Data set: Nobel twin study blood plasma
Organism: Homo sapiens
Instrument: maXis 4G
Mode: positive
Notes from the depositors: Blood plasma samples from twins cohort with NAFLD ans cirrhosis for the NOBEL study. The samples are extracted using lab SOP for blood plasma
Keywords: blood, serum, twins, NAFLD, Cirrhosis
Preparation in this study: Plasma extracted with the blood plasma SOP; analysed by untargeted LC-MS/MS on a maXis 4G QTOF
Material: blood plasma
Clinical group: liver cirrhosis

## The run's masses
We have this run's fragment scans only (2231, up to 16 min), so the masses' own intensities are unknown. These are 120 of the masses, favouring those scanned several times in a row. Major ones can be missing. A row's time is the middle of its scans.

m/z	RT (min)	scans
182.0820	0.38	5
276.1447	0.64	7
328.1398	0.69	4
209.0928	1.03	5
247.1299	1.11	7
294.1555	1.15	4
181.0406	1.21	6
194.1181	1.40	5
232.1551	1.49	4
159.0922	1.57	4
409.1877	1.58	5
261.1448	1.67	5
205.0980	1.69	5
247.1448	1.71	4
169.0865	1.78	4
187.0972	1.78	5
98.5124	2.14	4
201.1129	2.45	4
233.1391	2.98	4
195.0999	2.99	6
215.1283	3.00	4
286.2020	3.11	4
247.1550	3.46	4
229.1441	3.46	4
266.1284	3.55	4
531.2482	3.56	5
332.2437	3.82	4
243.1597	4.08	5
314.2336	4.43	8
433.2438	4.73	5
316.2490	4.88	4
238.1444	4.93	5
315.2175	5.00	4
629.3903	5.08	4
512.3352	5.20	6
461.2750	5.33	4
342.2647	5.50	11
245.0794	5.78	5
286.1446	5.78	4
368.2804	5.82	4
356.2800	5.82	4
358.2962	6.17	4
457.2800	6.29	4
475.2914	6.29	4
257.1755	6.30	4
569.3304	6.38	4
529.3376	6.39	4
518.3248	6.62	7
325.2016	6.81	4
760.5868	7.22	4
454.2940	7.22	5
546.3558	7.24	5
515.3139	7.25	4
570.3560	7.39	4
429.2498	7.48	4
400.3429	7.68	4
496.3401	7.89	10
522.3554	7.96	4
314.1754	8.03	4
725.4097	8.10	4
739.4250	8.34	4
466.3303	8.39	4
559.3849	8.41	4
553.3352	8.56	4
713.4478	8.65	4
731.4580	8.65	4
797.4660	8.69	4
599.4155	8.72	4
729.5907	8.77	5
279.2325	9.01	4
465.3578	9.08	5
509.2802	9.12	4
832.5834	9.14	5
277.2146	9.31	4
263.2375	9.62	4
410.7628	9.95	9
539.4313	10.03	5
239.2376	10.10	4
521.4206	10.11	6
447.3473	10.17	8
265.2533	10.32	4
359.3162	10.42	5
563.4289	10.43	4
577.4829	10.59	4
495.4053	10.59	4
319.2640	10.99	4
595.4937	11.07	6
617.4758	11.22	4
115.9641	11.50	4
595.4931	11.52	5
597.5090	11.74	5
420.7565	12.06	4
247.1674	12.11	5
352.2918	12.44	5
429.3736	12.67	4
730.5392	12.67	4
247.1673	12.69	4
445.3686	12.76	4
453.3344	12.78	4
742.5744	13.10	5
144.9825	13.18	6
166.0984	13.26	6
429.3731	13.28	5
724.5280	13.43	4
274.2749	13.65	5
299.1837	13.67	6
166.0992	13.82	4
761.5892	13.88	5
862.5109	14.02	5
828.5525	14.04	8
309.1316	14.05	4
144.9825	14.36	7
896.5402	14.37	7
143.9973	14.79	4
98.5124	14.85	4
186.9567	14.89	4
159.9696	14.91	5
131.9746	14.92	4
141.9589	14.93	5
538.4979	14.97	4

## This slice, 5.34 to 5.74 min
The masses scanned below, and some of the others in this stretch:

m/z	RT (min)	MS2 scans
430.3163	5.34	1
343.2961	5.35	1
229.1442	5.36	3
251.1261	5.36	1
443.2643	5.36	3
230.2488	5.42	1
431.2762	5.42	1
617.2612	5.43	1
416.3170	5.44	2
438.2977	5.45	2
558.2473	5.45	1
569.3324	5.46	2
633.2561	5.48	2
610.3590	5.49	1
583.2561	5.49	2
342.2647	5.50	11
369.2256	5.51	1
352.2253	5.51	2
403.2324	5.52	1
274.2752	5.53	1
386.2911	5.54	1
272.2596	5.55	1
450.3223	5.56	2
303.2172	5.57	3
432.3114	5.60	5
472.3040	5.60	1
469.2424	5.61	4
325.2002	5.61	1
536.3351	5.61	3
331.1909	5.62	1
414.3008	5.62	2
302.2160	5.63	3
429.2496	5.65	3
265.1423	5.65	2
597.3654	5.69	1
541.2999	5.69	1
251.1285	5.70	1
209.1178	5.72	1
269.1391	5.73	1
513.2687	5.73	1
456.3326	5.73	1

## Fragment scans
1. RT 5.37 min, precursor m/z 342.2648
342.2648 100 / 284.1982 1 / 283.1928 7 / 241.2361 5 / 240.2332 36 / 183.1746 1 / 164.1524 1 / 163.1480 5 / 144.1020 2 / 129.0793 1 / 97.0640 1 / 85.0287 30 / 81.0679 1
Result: acylcarnitine; CAR 12:1; C19H35NO4; [M+H]+. Double-bond position and branching are not determined.
Peaks:
  85.0287 C4H5O2+
  144.1020 C7H14NO2+
  163.1480 C12H19+
  240.2332 C15H30NO+
  283.1928 C16H27O4+ (C3H9N lost)
  342.2648 C19H36NO4+ (precursor)

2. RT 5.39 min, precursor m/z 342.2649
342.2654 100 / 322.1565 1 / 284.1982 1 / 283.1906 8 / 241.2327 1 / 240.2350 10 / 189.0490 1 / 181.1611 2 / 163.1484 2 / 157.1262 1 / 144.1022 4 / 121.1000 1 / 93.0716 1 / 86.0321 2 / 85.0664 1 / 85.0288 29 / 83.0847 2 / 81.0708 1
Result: Fragments are those of a acylcarnitine. Mass fits CAR 12:1, C19H35NO4, as [M+H]+. Double-bond position and branching are not determined.
Peaks:
  81.0708 C6H9+
  85.0288 C4H5O2+
  144.1022 C7H14NO2+
  163.1484 C12H19+
  283.1906 C16H27O4+ (C3H9N lost)
  342.2654 C19H36NO4+ (precursor)

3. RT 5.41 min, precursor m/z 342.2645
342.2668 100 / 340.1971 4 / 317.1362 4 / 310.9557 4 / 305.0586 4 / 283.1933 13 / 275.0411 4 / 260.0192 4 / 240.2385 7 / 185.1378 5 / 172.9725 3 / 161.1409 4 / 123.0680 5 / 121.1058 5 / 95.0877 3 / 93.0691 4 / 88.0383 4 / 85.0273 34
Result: The ion is C19H36NO4+. This scan alone may not settle the call.

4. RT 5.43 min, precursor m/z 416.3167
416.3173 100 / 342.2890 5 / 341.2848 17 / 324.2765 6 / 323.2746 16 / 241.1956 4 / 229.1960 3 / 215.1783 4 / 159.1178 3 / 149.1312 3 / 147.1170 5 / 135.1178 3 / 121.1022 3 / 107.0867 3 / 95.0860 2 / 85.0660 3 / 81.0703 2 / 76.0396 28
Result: The ion is C26H42NO3+. (p = 1.00). Likely class: Steroids and steroid derivatives. May be an in-source fragment.
Peaks:
  76.0396 C2H6NO2+
  81.0703 C6H9+
  85.0660 C5H9O+
  95.0860 C7H11+
  107.0867 C8H11+
  121.1022 C9H13+
  135.1178 C10H15+
  147.1170 C11H15+
  159.1178 C12H15+
  229.1960 C17H25+
  241.1956 C18H25+
  323.2746 C24H35+ (C2H7NO3 lost)
  341.2848 C24H37O+ (C2H5NO2 lost)
  416.3173 C26H42NO3+ (precursor)

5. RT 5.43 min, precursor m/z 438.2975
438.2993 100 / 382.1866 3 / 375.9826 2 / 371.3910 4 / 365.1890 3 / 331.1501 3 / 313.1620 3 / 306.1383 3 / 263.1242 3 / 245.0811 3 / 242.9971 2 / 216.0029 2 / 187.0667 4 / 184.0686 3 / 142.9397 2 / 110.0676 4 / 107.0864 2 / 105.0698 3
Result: The ion is C26H41NNaO3+. Another ion of the same compound would help confirm this.

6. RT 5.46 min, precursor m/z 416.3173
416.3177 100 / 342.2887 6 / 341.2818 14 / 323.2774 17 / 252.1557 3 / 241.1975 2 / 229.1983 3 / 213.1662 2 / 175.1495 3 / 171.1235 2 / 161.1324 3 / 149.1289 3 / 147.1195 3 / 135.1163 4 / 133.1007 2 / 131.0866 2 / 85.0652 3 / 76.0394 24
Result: The ion is C26H42NO3+. This scan alone may not settle the call.

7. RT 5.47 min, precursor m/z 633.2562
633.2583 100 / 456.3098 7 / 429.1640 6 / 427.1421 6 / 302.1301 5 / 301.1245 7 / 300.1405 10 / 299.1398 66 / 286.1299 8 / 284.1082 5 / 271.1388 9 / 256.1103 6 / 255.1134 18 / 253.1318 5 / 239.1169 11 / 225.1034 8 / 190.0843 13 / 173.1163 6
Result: Tentative composition C33H37N4O9+. The call may need more than this one scan. (p = 0.65).
Peaks:
  225.1034 C14H13N2O+
  239.1169 C12H17NO4+•
  255.1134 C15H15N2O2+
  271.1388 C10H23O8+
  286.1299 C13H20NO6+
  299.1398 C17H19N2O3+
  302.1301 C19H16N3O+
  429.1640 C17H25N4O9+
  633.2583 C33H37N4O9+ (precursor)

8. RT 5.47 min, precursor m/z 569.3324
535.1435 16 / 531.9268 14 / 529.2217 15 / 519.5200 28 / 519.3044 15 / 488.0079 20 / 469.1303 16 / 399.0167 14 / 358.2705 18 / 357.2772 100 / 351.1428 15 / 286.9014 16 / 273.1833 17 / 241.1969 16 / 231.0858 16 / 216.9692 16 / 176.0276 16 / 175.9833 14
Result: The ion is C30H49O10+. This scan alone may not settle the call. Some main peaks are unassigned, so the spectrum may be mixed.

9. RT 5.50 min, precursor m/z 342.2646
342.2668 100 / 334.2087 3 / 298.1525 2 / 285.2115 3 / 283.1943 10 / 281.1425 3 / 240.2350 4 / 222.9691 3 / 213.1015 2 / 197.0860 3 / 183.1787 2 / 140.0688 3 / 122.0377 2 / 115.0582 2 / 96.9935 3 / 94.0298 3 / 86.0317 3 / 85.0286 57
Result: The ion is C19H36NO4+. (p = 0.98). Likely class: Fatty Acyls.
Peaks:
  85.0286 C4H5O2+
  94.0298 C5H4NO+
  342.2668 C19H36NO4+ (precursor)

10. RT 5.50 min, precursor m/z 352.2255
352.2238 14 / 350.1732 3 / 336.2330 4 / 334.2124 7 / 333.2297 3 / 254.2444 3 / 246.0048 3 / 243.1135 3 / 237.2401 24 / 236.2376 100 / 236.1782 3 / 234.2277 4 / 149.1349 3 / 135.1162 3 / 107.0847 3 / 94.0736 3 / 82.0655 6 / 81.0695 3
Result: The ion is C16H35NO5P+. This scan alone may not settle the call. Some main peaks are unassigned, so the spectrum may be mixed.

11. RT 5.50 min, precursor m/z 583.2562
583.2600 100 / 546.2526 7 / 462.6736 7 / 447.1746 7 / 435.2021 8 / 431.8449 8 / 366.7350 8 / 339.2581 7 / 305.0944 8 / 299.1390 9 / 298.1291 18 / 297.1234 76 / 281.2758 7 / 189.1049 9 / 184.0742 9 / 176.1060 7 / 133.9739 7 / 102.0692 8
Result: C33H35N4O6+; most likely C33H34N4O6 as [M+H]+. No structure assigned. (p = 0.89).
Peaks:
  297.1234 C17H17N2O3+
  299.1390 C17H19N2O3+
  305.0944 C18H13N2O3+
  435.2021 C24H27N4O4+
  583.2600 C33H35N4O6+ (precursor)

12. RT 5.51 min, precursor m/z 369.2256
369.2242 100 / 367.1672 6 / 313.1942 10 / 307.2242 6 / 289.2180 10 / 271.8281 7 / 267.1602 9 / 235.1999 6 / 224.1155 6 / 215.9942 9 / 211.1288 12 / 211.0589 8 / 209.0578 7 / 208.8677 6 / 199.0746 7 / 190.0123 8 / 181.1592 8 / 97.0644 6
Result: Unassigned.

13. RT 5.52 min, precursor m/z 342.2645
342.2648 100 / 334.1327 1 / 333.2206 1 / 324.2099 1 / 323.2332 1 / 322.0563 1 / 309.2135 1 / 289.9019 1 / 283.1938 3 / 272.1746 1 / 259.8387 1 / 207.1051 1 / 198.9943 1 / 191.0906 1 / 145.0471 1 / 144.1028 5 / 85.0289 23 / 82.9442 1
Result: The ion is C19H36NO4+. (p = 0.92). Likely class: Fatty Acyls.
Peaks:
  85.0289 C4H5O2+
  144.1028 C7H14NO2+
  342.2648 C19H36NO4+ (precursor)

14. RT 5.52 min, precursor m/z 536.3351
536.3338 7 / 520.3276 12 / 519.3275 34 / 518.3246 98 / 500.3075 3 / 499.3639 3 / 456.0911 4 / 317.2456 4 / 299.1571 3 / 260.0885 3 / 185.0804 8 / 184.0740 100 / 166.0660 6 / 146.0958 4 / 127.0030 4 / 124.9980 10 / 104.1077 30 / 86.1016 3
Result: C26H51NO8P+; most likely C26H50NO8P as [M+H]+. No structure assigned. (p = 0.79). Likely class: Glycerophospholipids.
Peaks:
  104.1077 C5H14NO+
  127.0030 C5H3O4+
  166.0660 C12H8N+
  184.0740 C5H15NO4P+
  185.0804 C9H13O4+
  518.3246 C26H49NO7P+ (H2O lost)
  536.3338 C26H51NO8P+ (precursor)

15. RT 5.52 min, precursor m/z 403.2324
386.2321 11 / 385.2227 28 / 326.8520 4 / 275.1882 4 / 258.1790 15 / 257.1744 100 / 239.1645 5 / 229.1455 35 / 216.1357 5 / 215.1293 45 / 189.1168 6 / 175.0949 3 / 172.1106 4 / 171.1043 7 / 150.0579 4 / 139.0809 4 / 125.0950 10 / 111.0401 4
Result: Tentative composition C20H35O8+. (p = 0.80).
Peaks:
  215.1293 C11H19O4+
  239.1645 C14H23O3+
  257.1744 C14H25O4+
  385.2227 C20H33O7+ (H2O lost)
  386.2321 C20H34O7+•

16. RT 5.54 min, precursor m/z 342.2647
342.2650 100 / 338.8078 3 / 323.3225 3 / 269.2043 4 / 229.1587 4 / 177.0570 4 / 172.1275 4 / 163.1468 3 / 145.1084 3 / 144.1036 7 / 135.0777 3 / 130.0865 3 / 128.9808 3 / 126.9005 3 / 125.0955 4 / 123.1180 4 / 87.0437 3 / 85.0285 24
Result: Tentative composition C19H36NO4+.

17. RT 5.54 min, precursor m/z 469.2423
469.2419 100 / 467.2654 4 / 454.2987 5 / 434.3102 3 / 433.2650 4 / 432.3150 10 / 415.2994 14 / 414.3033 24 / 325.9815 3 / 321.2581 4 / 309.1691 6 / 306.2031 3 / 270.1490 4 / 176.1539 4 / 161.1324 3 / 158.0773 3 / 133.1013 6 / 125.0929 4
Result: Mass differences fit HCl to 433.2650. Low-mass fragments fit 161.1324 C12H17+, 133.1013 C10H13+.

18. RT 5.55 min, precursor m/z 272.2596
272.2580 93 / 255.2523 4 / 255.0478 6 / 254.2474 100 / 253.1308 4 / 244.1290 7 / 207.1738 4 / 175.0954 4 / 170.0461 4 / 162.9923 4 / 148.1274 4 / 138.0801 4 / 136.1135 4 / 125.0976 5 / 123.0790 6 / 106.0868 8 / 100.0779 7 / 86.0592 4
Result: The ion is C16H34NO2+. (p = 0.95).
Peaks:
  106.0868 C4H12NO2+
  254.2474 C16H32NO+ (H2O lost)
  272.2580 C16H34NO2+ (precursor)
Structure candidates for C16H33NO2 [M+H]+, most likely first:
  3-dehydrohexadecasphinganine, CCCCCCCCCCCCCC(=O)C(N)CO, p=0.10
  other, p=0.90

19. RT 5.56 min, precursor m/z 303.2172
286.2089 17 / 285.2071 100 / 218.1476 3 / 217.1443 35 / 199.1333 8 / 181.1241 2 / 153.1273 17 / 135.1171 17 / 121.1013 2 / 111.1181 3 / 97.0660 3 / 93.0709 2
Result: C16H31O5+; most likely C16H30O5 as [M+H]+. No structure assigned. (p = 0.95).
Peaks:
  135.1171 C10H15+
  153.1273 C10H17O+
  199.1333 C11H19O3+
  217.1443 C11H21O4+ (C5H10O lost)
  285.2071 C16H29O4+ (H2O lost)
Structure candidates for C16H30O5 [M+H]+, most likely first:
  CC(C)(CO)COC(=O)CCCCCCCCCC(=O)O (in silico), p=0.12
  12-(4-hydroxybutoxy)-12-oxododecanoic acid, O=C(O)CCCCCCCCCCC(=O)OCCCCO, p=0.04
  other, p=0.84

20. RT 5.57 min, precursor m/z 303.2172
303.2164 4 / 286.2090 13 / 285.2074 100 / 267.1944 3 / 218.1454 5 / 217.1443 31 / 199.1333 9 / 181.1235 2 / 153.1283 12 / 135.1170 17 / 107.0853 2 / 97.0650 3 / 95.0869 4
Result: C16H31O5+; most likely C16H30O5 as [M+H]+. No structure assigned. (p = 0.96).
Peaks:
  135.1170 C10H15+
  153.1283 C10H17O+
  199.1333 C11H19O3+
  217.1443 C11H21O4+ (C5H10O lost)
  285.2074 C16H29O4+ (H2O lost)
  303.2164 C16H31O5+ (precursor)
Structure candidates for C16H30O5 [M+H]+, most likely first:
  CC(C)(CO)COC(=O)CCCCCCCCCC(=O)O (in silico), p=0.18
  other, p=0.82

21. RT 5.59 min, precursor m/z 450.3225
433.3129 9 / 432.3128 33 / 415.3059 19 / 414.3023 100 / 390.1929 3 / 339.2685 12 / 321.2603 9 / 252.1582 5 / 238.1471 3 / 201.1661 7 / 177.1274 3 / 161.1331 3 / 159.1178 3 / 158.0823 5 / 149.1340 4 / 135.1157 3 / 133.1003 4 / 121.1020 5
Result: [M+H]+ of Glycoursodeoxycholic acid (C26H43NO5); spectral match. CC(CCC(=O)NCC(=O)O)C1CCC2C3C(O)CC4CC(O)CCC4(C)C3CCC12C. (Lipids and lipid-like molecules / Steroids and steroid derivatives).
Peaks:
  121.1020 C9H13+
  158.0823 C7H12NO3+ (*C(C)CCC(=O)NCC(=O)O)
  161.1331 C12H17+
  177.1274 C12H17O+
  321.2603 C24H33+
  339.2685 C24H35O+
  414.3023 C26H40NO3+ (2 H2O lost)
  432.3128 C26H42NO4+ (H2O lost)

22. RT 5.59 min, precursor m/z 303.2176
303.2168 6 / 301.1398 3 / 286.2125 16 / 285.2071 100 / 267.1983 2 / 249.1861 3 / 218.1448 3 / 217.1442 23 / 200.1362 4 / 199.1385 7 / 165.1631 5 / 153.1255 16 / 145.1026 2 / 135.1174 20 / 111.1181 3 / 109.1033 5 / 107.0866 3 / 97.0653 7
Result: C16H31O5+; most likely C16H30O5 as [M+H]+. No structure assigned. (p = 0.94).
Peaks:
  97.0653 C6H9O+
  135.1174 C10H15+
  217.1442 C11H21O4+ (C5H10O lost)
  285.2071 C16H29O4+ (H2O lost)
  303.2168 C16H31O5+ (precursor)
Structure candidates for C16H30O5 [M+H]+, most likely first:
  CC(C)(CO)COC(=O)CCCCCCCCCC(=O)O (in silico), p=0.12
  12-(4-hydroxybutoxy)-12-oxododecanoic acid, O=C(O)CCCCCCCCCCC(=O)OCCCCO, p=0.04
  other, p=0.84

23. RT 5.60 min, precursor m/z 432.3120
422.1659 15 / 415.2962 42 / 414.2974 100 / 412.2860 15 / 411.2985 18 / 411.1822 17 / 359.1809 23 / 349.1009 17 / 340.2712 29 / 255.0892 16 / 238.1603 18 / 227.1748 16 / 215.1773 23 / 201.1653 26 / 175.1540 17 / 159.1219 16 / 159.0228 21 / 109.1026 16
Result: Comes out with scan 21, and together they fit one molecule, C26H43NO5, as [M+H]+ there and [M+H-H2O]+ here. The ion is then C26H42NO4+.

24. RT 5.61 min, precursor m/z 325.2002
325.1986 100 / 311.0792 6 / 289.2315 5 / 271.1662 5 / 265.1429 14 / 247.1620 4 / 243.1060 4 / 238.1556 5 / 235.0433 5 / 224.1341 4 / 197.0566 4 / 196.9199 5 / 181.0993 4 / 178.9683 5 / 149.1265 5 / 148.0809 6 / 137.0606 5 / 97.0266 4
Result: Comes out with scan 19, and together they fit one molecule, C16H30O5, as [M+H]+ there and [M+Na]+ here. That would make the ion C16H30NaO5+.

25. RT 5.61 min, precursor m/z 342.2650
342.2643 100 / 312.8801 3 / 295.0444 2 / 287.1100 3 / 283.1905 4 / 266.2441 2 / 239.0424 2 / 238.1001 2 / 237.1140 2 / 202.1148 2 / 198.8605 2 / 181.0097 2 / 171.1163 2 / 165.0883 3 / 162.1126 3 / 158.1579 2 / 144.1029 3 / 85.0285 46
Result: [M+H]+ of CAR 12:1, C19H35NO4 (rule-based lipid annotation).
Peaks:
  85.0285 C4H5O2+
  144.1029 C7H14NO2+
  162.1126 C7H16NO3+
  283.1905 C16H27O4+ (C3H9N lost)
  342.2643 C19H36NO4+ (precursor)

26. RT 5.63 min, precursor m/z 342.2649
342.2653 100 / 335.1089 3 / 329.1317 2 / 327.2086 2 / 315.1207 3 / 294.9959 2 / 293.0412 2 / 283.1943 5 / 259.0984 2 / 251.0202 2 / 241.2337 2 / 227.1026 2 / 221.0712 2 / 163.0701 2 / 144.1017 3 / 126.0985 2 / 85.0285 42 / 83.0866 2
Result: The ion is C19H36NO4+. (p = 0.92). Likely class: Fatty Acyls.
Peaks:
  83.0866 C6H11+
  85.0285 C4H5O2+
  144.1017 C7H14NO2+
  342.2653 C19H36NO4+ (precursor)

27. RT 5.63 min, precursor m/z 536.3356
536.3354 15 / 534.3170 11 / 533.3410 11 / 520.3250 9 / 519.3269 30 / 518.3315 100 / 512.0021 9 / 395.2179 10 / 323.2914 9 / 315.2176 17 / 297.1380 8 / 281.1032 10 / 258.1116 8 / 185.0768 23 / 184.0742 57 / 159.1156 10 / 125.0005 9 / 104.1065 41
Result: Tentative composition C26H51NO8P+.

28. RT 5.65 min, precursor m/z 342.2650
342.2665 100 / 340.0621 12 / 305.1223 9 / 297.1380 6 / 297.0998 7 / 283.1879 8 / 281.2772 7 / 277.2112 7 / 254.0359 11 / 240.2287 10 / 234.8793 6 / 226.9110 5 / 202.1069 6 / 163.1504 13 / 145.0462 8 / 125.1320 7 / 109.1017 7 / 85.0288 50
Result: The ion is C19H36NO4+.

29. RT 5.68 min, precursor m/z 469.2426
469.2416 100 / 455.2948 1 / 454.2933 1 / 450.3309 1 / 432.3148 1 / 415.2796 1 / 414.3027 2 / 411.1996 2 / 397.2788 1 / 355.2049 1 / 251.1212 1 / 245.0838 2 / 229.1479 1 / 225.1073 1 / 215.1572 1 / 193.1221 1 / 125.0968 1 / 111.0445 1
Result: Low-mass fragments fit 125.0968 C8H13O+, 111.0445 C6H7O2+.

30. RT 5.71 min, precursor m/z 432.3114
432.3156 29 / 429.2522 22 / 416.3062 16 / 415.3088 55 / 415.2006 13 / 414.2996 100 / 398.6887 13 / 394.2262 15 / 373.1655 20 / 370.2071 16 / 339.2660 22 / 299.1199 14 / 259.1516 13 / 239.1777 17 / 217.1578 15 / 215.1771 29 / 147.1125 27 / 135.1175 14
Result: Elutes with scan 21, and the two masses fit one molecule, C26H43NO5, as [M+H]+ there and [M+H-H2O]+ here. So this ion is probably C26H42NO4+.

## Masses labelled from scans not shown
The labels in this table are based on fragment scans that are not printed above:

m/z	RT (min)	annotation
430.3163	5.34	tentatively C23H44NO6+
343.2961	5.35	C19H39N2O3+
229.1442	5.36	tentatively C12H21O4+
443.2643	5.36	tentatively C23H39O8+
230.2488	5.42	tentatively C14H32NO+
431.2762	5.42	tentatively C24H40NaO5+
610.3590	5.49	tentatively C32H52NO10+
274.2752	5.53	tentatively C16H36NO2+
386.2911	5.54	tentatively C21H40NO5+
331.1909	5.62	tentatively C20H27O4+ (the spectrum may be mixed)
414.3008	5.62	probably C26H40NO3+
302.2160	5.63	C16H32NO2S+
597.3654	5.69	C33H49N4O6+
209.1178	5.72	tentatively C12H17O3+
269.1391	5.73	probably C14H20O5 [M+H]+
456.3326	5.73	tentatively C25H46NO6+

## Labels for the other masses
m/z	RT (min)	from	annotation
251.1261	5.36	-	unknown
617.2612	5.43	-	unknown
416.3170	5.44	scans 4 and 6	C26H42NO3+
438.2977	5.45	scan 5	probably C26H41NNaO3+
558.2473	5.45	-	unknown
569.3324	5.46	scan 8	probably C30H49O10+ (the spectrum may be mixed)
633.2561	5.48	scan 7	tentatively C33H37N4O9+
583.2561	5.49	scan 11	probably C33H34N4O6 [M+H]+
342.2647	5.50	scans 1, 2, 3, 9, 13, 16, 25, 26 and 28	CAR 12:1, C19H35NO4 [M+H]+
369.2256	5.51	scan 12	unknown
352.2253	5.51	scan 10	probably C16H35NO5P+ (the spectrum may be mixed)
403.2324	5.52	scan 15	tentatively C20H35O8+
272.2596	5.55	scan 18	C16H34NO2+
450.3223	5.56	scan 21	putatively Glycoursodeoxycholic acid, C26H43NO5 [M+H]+
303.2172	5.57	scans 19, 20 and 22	probably C16H30O5 [M+H]+
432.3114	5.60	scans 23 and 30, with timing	probably [M+H-H2O]+ of the molecule that gives 450.3223 (putatively Glycoursodeoxycholic acid)
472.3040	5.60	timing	probably [M+Na]+ of the molecule that gives 450.3223 (putatively Glycoursodeoxycholic acid)
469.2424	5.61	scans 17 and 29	unknown
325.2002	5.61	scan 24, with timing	probably [M+Na]+ of the molecule that gives 303.2172 (C16H30O5)
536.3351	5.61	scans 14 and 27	probably C26H50NO8P [M+H]+
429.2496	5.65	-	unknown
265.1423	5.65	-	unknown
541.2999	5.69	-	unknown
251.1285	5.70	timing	probably [M+H-H2O]+ of the molecule that gives 269.1391 (C14H20O5)
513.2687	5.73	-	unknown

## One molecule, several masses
- At 5.56 min, 3 masses probably come from one molecule, putatively Glycoursodeoxycholic acid (C26H43NO5): 450.3223 [M+H]+, 472.3040 [M+Na]+ and 432.3114 [M+H-H2O]+.
- At 5.57 min, 2 masses probably come from one molecule, C16H30O5: 303.2172 [M+H]+ and 325.2002 [M+Na]+.
- At 5.73 min, 2 masses probably come from one molecule, C14H20O5: 269.1391 [M+H]+ and 251.1285 [M+H-H2O]+.